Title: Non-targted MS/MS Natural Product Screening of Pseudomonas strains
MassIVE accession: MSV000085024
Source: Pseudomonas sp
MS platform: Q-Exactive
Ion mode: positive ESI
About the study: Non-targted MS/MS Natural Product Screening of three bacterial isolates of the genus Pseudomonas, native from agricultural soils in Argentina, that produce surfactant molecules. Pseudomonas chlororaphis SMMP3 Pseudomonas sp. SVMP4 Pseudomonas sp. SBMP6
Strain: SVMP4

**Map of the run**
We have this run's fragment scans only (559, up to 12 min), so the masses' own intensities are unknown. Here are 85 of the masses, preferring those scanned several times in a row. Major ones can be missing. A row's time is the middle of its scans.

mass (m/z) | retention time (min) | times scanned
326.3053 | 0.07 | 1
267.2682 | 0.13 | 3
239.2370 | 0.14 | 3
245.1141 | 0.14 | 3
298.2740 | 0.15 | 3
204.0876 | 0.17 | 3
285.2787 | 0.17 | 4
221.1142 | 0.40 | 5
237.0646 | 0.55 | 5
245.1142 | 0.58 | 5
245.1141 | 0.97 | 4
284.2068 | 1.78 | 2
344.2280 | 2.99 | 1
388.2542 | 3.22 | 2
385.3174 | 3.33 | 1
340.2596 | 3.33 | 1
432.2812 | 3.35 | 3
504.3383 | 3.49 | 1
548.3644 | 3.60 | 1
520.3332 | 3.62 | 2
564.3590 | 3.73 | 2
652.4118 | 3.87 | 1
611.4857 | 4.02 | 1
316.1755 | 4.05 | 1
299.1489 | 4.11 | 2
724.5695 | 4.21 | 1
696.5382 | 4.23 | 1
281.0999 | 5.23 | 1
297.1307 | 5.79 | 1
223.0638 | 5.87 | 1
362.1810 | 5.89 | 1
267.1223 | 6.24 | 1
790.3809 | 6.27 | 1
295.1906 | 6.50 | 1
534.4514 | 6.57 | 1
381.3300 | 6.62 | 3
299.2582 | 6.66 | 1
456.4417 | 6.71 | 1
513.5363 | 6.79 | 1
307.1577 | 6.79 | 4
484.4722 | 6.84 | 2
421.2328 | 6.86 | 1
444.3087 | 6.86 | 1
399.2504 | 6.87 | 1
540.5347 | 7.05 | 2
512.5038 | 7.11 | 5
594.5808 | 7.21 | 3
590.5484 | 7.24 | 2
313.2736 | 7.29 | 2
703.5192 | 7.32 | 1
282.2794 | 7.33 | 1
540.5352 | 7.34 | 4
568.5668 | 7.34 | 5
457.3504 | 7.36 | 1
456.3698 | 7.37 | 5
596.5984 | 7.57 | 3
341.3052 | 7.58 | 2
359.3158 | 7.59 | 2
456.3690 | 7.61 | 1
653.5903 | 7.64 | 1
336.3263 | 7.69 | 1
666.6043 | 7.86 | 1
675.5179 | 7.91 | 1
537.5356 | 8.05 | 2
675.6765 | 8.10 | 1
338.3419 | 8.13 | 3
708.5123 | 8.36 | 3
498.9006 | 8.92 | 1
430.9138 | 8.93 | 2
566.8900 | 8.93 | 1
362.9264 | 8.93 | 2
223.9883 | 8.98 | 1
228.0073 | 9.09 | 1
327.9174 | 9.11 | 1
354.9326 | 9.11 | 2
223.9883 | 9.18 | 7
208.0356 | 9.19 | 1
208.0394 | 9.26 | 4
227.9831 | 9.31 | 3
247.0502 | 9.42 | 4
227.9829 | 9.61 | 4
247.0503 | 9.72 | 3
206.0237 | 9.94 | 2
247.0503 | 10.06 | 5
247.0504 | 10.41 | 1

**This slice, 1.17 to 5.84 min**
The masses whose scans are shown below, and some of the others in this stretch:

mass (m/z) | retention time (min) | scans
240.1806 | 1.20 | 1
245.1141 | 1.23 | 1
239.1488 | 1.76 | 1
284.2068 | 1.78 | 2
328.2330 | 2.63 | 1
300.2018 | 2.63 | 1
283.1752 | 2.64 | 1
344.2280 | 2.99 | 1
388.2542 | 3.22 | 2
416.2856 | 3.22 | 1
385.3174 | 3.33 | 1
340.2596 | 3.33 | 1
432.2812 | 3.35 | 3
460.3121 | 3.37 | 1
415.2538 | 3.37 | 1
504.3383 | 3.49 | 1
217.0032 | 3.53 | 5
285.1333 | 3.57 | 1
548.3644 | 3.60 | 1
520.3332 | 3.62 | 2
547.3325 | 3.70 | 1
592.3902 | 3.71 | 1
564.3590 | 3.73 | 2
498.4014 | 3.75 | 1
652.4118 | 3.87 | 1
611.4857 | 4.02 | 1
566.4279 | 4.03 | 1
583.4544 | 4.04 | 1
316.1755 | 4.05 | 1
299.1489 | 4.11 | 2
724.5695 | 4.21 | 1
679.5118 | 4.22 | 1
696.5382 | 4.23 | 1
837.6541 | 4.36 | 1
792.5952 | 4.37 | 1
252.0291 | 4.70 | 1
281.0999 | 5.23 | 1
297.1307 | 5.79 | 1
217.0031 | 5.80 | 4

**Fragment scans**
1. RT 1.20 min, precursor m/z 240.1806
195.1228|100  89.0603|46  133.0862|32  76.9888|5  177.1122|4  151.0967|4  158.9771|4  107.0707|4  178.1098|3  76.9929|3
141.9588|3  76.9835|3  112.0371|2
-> [M+NH4]+ of C10H22O5, probably 3,6,9,12-Tetraoxatetradecan-1-ol, CCOCCOCCOCCOCCO. Likely class: Organooxygen compounds.
Chance of each structure for C10H22O5 [M+NH4]+: 3,6,9,12-Tetraoxatetradecan-1-ol, CCOCCOCCOCCOCCO 0.72; other 0.28
Assigned peaks: 89.0603: C4H9O2+; 151.0967: C6H15O4+ (*OCCOCCOCCO); 177.1122: C8H17O4+; 195.1228: C8H19O5+

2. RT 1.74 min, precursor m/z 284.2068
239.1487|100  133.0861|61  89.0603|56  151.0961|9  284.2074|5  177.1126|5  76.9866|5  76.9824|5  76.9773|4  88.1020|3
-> Tentatively 3,6,9,12,15-Pentaoxaheptadecan-1-ol, CCOCCOCCOCCOCCOCCO (C12H26O6, [M+NH4]+). Likely class: Organooxygen compounds.
Chance of each structure for C12H26O6 [M+NH4]+: 3,6,9,12,15-Pentaoxaheptadecan-1-ol, CCOCCOCCOCCOCCOCCO 0.54; other 0.46
Assigned peaks: 89.0603: C4H9O2+; 133.0861: C6H13O3+; 151.0961: C6H15O4+; 239.1487: C10H23O6+; 284.2074: C12H30NO6+ (precursor)

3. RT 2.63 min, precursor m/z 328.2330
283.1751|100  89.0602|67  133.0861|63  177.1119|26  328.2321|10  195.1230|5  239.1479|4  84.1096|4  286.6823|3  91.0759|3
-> Tentatively CCOCCOCCOCCOCCOCCOCCO (C14H30O7, [M+NH4]+). Likely class: Organooxygen compounds.
Chance of each structure for C14H30O7 [M+NH4]+: CCOCCOCCOCCOCCOCCOCCO 0.63; other 0.37
Assigned peaks: 89.0602: C4H9O2+; 133.0861: C6H13O3+; 177.1119: C8H17O4+; 195.1230: C8H19O5+; 283.1751: C12H27O7+; 328.2321: C14H34NO7+ (precursor)

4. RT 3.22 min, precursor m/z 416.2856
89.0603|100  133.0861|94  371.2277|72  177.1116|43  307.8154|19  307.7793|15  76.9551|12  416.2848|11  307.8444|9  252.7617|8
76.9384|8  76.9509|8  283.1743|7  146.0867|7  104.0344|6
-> Precursor loses C2H7N to 371.2277. Formula: undetermined. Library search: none.

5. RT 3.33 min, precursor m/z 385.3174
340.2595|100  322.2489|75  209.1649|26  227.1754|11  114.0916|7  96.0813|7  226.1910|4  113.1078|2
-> Precursor loses C2H7N to 340.2595. Ranked ion formulas (unconfirmed): C20H41N4O3+, score 0.71. The first would be C20H40N4O3 as [M+H]+. Assuming C20H41N4O3+: assigned ions: 340.2595 C18H34N3O3+, 322.2489 C18H32N3O2+, 227.1754 C12H23N2O2+, 209.1649 C12H21N2O+, 114.0916 C6H12NO+, 96.0813 C6H10N+. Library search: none.

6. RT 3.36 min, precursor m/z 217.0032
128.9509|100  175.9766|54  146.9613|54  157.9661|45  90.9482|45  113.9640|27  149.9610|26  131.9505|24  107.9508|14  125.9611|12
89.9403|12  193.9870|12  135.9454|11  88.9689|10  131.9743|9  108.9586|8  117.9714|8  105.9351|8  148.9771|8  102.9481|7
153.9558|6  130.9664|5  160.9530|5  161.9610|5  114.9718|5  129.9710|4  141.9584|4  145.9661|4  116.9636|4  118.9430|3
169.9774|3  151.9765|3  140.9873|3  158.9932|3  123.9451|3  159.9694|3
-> Likely inorganic or metal-containing ion.

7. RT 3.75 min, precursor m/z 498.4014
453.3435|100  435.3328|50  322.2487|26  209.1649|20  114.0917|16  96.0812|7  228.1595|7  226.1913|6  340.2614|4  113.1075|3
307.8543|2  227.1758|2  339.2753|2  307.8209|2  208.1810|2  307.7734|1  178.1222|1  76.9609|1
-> Precursor loses C2H7N to 453.3435. Formula: undetermined. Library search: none.

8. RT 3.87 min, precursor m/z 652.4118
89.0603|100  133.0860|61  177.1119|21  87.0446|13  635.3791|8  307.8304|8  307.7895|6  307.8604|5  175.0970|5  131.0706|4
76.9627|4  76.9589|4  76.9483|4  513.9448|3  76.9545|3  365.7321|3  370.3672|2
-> [M+NH4]+ of C28H58O15, probably HO-PEG14-OH, OCCOCCOCCOCCOCCOCCOCCOCCOCCOCCOCCOCCOCCOCCO. Likely class: Organooxygen compounds.
Chance of each structure for C28H58O15 [M+NH4]+: HO-PEG14-OH, OCCOCCOCCOCCOCCOCCOCCOCCOCCOCCOCCOCCOCCOCCO 0.84; other 0.16
Assigned peaks: 87.0446: C4H7O2+; 89.0603: C4H9O2+ (*CCOCCO); 133.0860: C6H13O3+ (*CCOCCOCCO); 175.0970: C8H15O4+; 177.1119: C8H17O4+ (*CCOCCOCCOCCO)

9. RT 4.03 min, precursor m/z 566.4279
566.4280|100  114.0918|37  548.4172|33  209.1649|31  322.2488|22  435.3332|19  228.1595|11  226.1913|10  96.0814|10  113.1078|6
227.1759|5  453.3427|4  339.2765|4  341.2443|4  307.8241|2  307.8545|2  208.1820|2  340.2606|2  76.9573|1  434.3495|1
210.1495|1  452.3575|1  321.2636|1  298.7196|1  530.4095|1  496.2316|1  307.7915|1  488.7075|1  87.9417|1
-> Tentatively O=C1CCCCCNC(=O)CCCCCNC(=O)CCCCCNC(=O)CCCCCNC(=O)CCCCCN1 (C30H55N5O5, [M+H]+).
Chance of each structure for C30H55N5O5 [M+H]+: O=C1CCCCCNC(=O)CCCCCNC(=O)CCCCCNC(=O)CCCCCNC(=O)CCCCCN1 0.58; other 0.42
Assigned peaks: 96.0814: C6H10N+; 113.1078: C6H13N2+; 114.0918: C6H12NO+; 208.1820: C12H22N3+; 209.1649: C12H21N2O+; 226.1913: C12H24N3O+; 227.1759: C12H23N2O2+; 228.1595: C12H22NO3+; 322.2488: C18H32N3O2+; 339.2765: C18H35N4O2+; 340.2606: C18H34N3O3+; 341.2443: C18H33N2O4+; 435.3332: C24H43N4O3+; 548.4172: C30H54N5O4+; 566.4280: C30H56N5O5+ (precursor)

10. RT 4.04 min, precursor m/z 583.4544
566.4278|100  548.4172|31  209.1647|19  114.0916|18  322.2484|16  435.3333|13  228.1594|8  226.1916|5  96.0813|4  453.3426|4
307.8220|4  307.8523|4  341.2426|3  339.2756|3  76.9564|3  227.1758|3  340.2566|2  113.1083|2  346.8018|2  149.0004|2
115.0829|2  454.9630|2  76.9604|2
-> Elutes with scan 9, and together they fit one molecule, C30H55N5O5, as [M+H]+ there and [M+NH4]+ here. That would make the ion C30H59N6O5+.
Chance of each structure for C30H55N5O5 [M+NH4]+: O=C1CCCCCNC(=O)CCCCCNC(=O)CCCCCNC(=O)CCCCCNC(=O)CCCCCN1 0.49; other 0.51
Assigned peaks: 96.0813: C6H10N+; 114.0916: C6H12NO+; 209.1647: C12H21N2O+; 226.1916: C12H24N3O+; 228.1594: C12H22NO3+; 435.3333: C24H43N4O3+; 548.4172: C30H54N5O4+; 566.4278: C30H56N5O5+

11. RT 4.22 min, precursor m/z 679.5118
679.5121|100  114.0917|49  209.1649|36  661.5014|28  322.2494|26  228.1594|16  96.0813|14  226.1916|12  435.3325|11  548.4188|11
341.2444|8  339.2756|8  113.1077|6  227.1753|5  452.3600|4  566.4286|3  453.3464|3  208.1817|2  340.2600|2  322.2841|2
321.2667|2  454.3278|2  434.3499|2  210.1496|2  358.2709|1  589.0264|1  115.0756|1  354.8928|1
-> Ion formula probably C36H67N6O6+. A better scan would help confirm this.
Assigned peaks: 96.0813: C6H10N+; 113.1077: C6H13N2+; 114.0917: C6H12NO+; 208.1817: C12H22N3+; 209.1649: C12H21N2O+; 226.1916: C12H24N3O+; 227.1753: C12H23N2O2+; 228.1594: C12H22NO3+; 321.2667: C18H33N4O+; 322.2494: C18H32N3O2+; 339.2756: C18H35N4O2+; 340.2600: C18H34N3O3+; 341.2444: C18H33N2O4+; 452.3600: C24H46N5O3+; 548.4188: C30H54N5O4+; 566.4286: C30H56N5O5+; 661.5014: C36H65N6O5+; 679.5121: C36H67N6O6+ (precursor)

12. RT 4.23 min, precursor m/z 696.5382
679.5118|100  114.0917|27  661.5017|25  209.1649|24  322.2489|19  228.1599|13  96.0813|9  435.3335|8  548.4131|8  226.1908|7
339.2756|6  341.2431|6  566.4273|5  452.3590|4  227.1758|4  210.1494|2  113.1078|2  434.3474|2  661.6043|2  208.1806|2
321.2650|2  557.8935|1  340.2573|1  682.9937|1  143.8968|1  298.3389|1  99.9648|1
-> Tentatively O=C1CCCCCNC(=O)CCCCCNC(=O)CCCCCNC(=O)CCCCCNC(=O)CCCCCNC(=O)CCCCCN1 (C36H66N6O6, [M+NH4]+).
Chance of each structure for C36H66N6O6 [M+NH4]+: O=C1CCCCCNC(=O)CCCCCNC(=O)CCCCCNC(=O)CCCCCNC(=O)CCCCCNC(=O)CCCCCN1 0.58; other 0.42
Assigned peaks: 96.0813: C6H10N+; 114.0917: C6H12NO+; 209.1649: C12H21N2O+; 228.1599: C12H22NO3+; 339.2756: C18H35N4O2+; 435.3335: C24H43N4O3+; 548.4131: C25H54N7O6+; 566.4273: C30H56N5O5+; 661.5017: C36H65N6O5+; 679.5118: C36H67N6O6+

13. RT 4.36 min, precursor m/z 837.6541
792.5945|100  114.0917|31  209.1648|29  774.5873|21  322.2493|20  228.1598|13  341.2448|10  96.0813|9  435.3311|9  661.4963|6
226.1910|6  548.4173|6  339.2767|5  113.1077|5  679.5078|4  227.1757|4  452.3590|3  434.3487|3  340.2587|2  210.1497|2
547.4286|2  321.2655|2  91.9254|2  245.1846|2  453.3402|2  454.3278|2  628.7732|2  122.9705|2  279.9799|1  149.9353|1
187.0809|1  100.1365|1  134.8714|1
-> Formula: undetermined. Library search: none.

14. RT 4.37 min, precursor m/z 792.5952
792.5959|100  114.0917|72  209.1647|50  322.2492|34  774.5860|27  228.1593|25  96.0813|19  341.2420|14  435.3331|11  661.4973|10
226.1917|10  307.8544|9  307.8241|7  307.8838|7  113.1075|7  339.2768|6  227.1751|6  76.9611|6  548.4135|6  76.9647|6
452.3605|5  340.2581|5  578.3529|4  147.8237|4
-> Precursor loses H2O to 774.5860. Formula: undetermined. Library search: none.

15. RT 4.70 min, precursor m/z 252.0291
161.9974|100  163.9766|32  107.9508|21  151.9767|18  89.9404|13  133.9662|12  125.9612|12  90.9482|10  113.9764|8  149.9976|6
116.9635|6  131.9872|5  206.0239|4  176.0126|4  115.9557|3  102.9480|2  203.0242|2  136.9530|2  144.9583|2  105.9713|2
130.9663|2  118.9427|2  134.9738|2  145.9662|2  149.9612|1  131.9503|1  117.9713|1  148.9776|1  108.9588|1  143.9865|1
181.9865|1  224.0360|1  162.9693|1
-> Likely inorganic or metal-containing ion.

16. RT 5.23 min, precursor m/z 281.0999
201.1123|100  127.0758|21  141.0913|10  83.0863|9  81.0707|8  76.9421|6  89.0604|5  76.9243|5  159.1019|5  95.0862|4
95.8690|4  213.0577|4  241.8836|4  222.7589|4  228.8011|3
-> Ranked ion formulas (unconfirmed): C12H18NaO6+, score 0.25. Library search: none.

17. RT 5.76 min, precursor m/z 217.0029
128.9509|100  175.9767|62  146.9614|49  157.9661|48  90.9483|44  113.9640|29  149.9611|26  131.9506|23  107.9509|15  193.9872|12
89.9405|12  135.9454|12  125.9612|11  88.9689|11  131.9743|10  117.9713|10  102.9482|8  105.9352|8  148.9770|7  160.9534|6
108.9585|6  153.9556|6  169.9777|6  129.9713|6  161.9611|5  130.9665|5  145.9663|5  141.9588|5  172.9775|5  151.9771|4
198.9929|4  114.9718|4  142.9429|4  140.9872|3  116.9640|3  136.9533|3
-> Likely inorganic or metal-containing ion.

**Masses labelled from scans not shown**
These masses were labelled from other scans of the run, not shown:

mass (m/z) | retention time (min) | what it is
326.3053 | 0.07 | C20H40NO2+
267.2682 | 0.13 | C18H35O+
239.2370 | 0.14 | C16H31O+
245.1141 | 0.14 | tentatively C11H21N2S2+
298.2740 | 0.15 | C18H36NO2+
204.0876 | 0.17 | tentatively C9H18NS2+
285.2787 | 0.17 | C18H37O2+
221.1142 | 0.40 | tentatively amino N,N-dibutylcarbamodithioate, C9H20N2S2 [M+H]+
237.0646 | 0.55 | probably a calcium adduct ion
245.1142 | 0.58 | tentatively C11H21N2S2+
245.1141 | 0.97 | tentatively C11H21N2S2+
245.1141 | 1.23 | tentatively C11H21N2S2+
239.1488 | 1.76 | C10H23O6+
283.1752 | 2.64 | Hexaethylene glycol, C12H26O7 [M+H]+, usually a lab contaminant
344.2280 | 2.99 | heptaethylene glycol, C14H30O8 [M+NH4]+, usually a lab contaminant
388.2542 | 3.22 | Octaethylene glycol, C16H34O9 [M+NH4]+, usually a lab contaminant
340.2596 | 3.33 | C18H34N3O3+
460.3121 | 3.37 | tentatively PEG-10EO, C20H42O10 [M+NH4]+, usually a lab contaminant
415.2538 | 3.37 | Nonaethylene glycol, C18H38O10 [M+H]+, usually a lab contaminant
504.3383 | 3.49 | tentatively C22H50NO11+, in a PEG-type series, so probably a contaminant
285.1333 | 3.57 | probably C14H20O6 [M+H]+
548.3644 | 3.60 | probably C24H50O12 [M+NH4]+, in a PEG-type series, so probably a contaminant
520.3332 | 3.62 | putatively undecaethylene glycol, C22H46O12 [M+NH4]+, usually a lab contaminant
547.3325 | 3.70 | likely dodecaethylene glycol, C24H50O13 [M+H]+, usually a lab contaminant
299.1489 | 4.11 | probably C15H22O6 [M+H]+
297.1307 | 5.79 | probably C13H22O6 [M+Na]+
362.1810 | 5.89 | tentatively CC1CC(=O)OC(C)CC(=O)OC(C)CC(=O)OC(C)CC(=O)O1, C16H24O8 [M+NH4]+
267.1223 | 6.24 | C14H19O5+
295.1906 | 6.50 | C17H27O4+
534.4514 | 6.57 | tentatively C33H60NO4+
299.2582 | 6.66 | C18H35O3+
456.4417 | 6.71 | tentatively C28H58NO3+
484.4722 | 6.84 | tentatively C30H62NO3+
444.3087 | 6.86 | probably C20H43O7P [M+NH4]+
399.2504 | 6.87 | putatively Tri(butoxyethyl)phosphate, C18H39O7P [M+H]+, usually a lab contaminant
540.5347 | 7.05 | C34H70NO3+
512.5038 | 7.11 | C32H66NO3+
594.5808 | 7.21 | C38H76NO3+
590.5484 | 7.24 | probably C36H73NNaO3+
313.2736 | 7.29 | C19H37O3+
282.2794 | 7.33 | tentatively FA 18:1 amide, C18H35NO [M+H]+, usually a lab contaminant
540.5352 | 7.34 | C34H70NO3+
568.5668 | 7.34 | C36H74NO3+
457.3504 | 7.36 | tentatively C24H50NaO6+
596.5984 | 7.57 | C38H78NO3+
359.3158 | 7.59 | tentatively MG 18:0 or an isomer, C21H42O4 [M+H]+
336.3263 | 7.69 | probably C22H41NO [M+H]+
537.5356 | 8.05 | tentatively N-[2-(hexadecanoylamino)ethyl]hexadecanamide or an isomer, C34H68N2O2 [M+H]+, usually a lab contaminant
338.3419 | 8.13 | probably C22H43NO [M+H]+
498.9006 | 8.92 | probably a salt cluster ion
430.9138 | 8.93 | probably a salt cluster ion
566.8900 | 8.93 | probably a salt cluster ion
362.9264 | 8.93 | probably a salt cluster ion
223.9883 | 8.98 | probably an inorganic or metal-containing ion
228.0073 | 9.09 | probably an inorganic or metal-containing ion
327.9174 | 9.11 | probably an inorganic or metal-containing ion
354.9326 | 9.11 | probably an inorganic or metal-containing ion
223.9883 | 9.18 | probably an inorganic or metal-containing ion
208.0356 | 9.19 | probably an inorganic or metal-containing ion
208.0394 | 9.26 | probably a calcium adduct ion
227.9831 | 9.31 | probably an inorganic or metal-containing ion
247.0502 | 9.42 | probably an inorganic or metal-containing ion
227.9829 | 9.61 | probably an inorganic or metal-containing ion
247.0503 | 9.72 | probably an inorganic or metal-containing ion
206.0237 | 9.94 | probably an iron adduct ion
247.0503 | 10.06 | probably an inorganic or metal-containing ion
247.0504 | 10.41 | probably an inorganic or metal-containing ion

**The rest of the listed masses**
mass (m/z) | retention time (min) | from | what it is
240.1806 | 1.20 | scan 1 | likely 3,6,9,12-Tetraoxatetradecan-1-ol, C10H22O5 [M+NH4]+, usually a lab contaminant
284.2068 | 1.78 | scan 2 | tentatively 3,6,9,12,15-Pentaoxaheptadecan-1-ol, C12H26O6 [M+NH4]+, usually a lab contaminant
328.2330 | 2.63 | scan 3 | tentatively CCOCCOCCOCCOCCOCCOCCO, C14H30O7 [M+NH4]+, usually a lab contaminant
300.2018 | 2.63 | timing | probably [M+NH4]+ of the molecule that gives 283.1752 (Hexaethylene glycol), usually a lab contaminant
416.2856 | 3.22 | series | probably a PEG-type polymer or detergent, one of a series 44.026 Da apart in neutral mass
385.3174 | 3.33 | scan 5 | no label
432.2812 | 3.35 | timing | probably [M+NH4]+ of the molecule that gives 415.2538 (Nonaethylene glycol), usually a lab contaminant
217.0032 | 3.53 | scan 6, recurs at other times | probably an inorganic or metal-containing ion (perhaps background, or a peak's tail)
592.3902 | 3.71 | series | probably a PEG-type polymer or detergent, one of a series 44.026 Da apart in neutral mass
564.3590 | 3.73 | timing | probably [M+NH4]+ of the molecule that gives 547.3325 (likely dodecaethylene glycol), usually a lab contaminant
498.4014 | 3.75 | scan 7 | no label
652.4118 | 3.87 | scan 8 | likely HO-PEG14-OH, C28H58O15 [M+NH4]+, usually a lab contaminant
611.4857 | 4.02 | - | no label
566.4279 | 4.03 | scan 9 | tentatively O=C1CCCCCNC(=O)CCCCCNC(=O)CCCCCNC(=O)CCCCCNC(=O)CCCCCN1, C30H55N5O5 [M+H]+, usually a lab contaminant
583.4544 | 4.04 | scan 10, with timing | probably [M+NH4]+ of the molecule that gives 566.4279 (C30H55N5O5), usually a lab contaminant
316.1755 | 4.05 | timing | probably [M+NH4]+ of the molecule that gives 299.1489 (C15H22O6)
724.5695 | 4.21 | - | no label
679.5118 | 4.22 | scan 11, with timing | probably [M+H]+ of the molecule that gives 696.5382 (C36H66N6O6), usually a lab contaminant
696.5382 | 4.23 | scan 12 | tentatively O=C1CCCCCNC(=O)CCCCCNC(=O)CCCCCNC(=O)CCCCCNC(=O)CCCCCNC(=O)CCCCCN1, C36H66N6O6 [M+NH4]+, usually a lab contaminant
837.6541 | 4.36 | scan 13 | no label
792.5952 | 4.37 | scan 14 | no label
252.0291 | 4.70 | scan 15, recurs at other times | probably an inorganic or metal-containing ion (perhaps background, or a peak's tail)
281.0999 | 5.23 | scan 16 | no label
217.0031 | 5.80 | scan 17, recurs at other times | probably an inorganic or metal-containing ion (perhaps background, or a peak's tail)
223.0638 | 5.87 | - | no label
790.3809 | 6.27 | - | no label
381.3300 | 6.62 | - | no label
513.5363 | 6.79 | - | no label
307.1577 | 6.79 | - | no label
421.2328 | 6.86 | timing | probably [M+Na]+ of the molecule that gives 399.2504 (putatively Tri(butoxyethyl)phosphate), usually a lab contaminant
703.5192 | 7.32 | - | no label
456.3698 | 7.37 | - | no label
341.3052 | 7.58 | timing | probably [M+H-H2O]+ of the molecule that gives 359.3158 (tentatively MG 18:0 or an isomer)
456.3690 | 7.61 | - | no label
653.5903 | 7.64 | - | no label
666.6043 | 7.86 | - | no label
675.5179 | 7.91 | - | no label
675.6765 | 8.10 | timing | probably [2M+H]+ of the molecule that gives 338.3419 (C22H43NO)
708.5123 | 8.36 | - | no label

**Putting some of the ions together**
- At 2.64 min, 2 masses probably come from one molecule, Hexaethylene glycol (C12H26O7), usually a lab contaminant: 283.1752 [M+H]+ and 300.2018 [M+NH4]+.
- At 3.37 min, 2 masses probably come from one molecule, Nonaethylene glycol (C18H38O10), usually a lab contaminant: 415.2538 [M+H]+ and 432.2812 [M+NH4]+.
- At 3.70 min, 2 masses probably come from one molecule, likely dodecaethylene glycol (C24H50O13), usually a lab contaminant: 547.3325 [M+H]+ and 564.3590 [M+NH4]+.
- At 4.03 min, 2 masses probably come from one molecule, tentatively O=C1CCCCCNC(=O)CCCCCNC(=O)CCCCCNC(=O)CCCCCNC(=O)CCCCCN1 (C30H55N5O5), usually a lab contaminant: 566.4279 [M+H]+ and 583.4544 [M+NH4]+.
- At 4.11 min, 2 masses probably come from one molecule, C15H22O6: 299.1489 [M+H]+ and 316.1755 [M+NH4]+.
- At 4.23 min, 2 masses probably come from one molecule, tentatively O=C1CCCCCNC(=O)CCCCCNC(=O)CCCCCNC(=O)CCCCCNC(=O)CCCCCNC(=O)CCCCCN1 (C36H66N6O6), usually a lab contaminant: 696.5382 [M+NH4]+ and 679.5118 [M+H]+.
- At 6.87 min, 2 masses probably come from one molecule, putatively Tri(butoxyethyl)phosphate (C18H39O7P), usually a lab contaminant: 399.2504 [M+H]+ and 421.2328 [M+Na]+.
- At 7.59 min, 2 masses probably come from one molecule, tentatively MG 18:0 or an isomer (C21H42O4): 359.3158 [M+H]+ and 341.3052 [M+H-H2O]+.
- At 8.13 min, 2 masses probably come from one molecule, C22H43NO: 338.3419 [M+H]+ and 675.6765 [2M+H]+.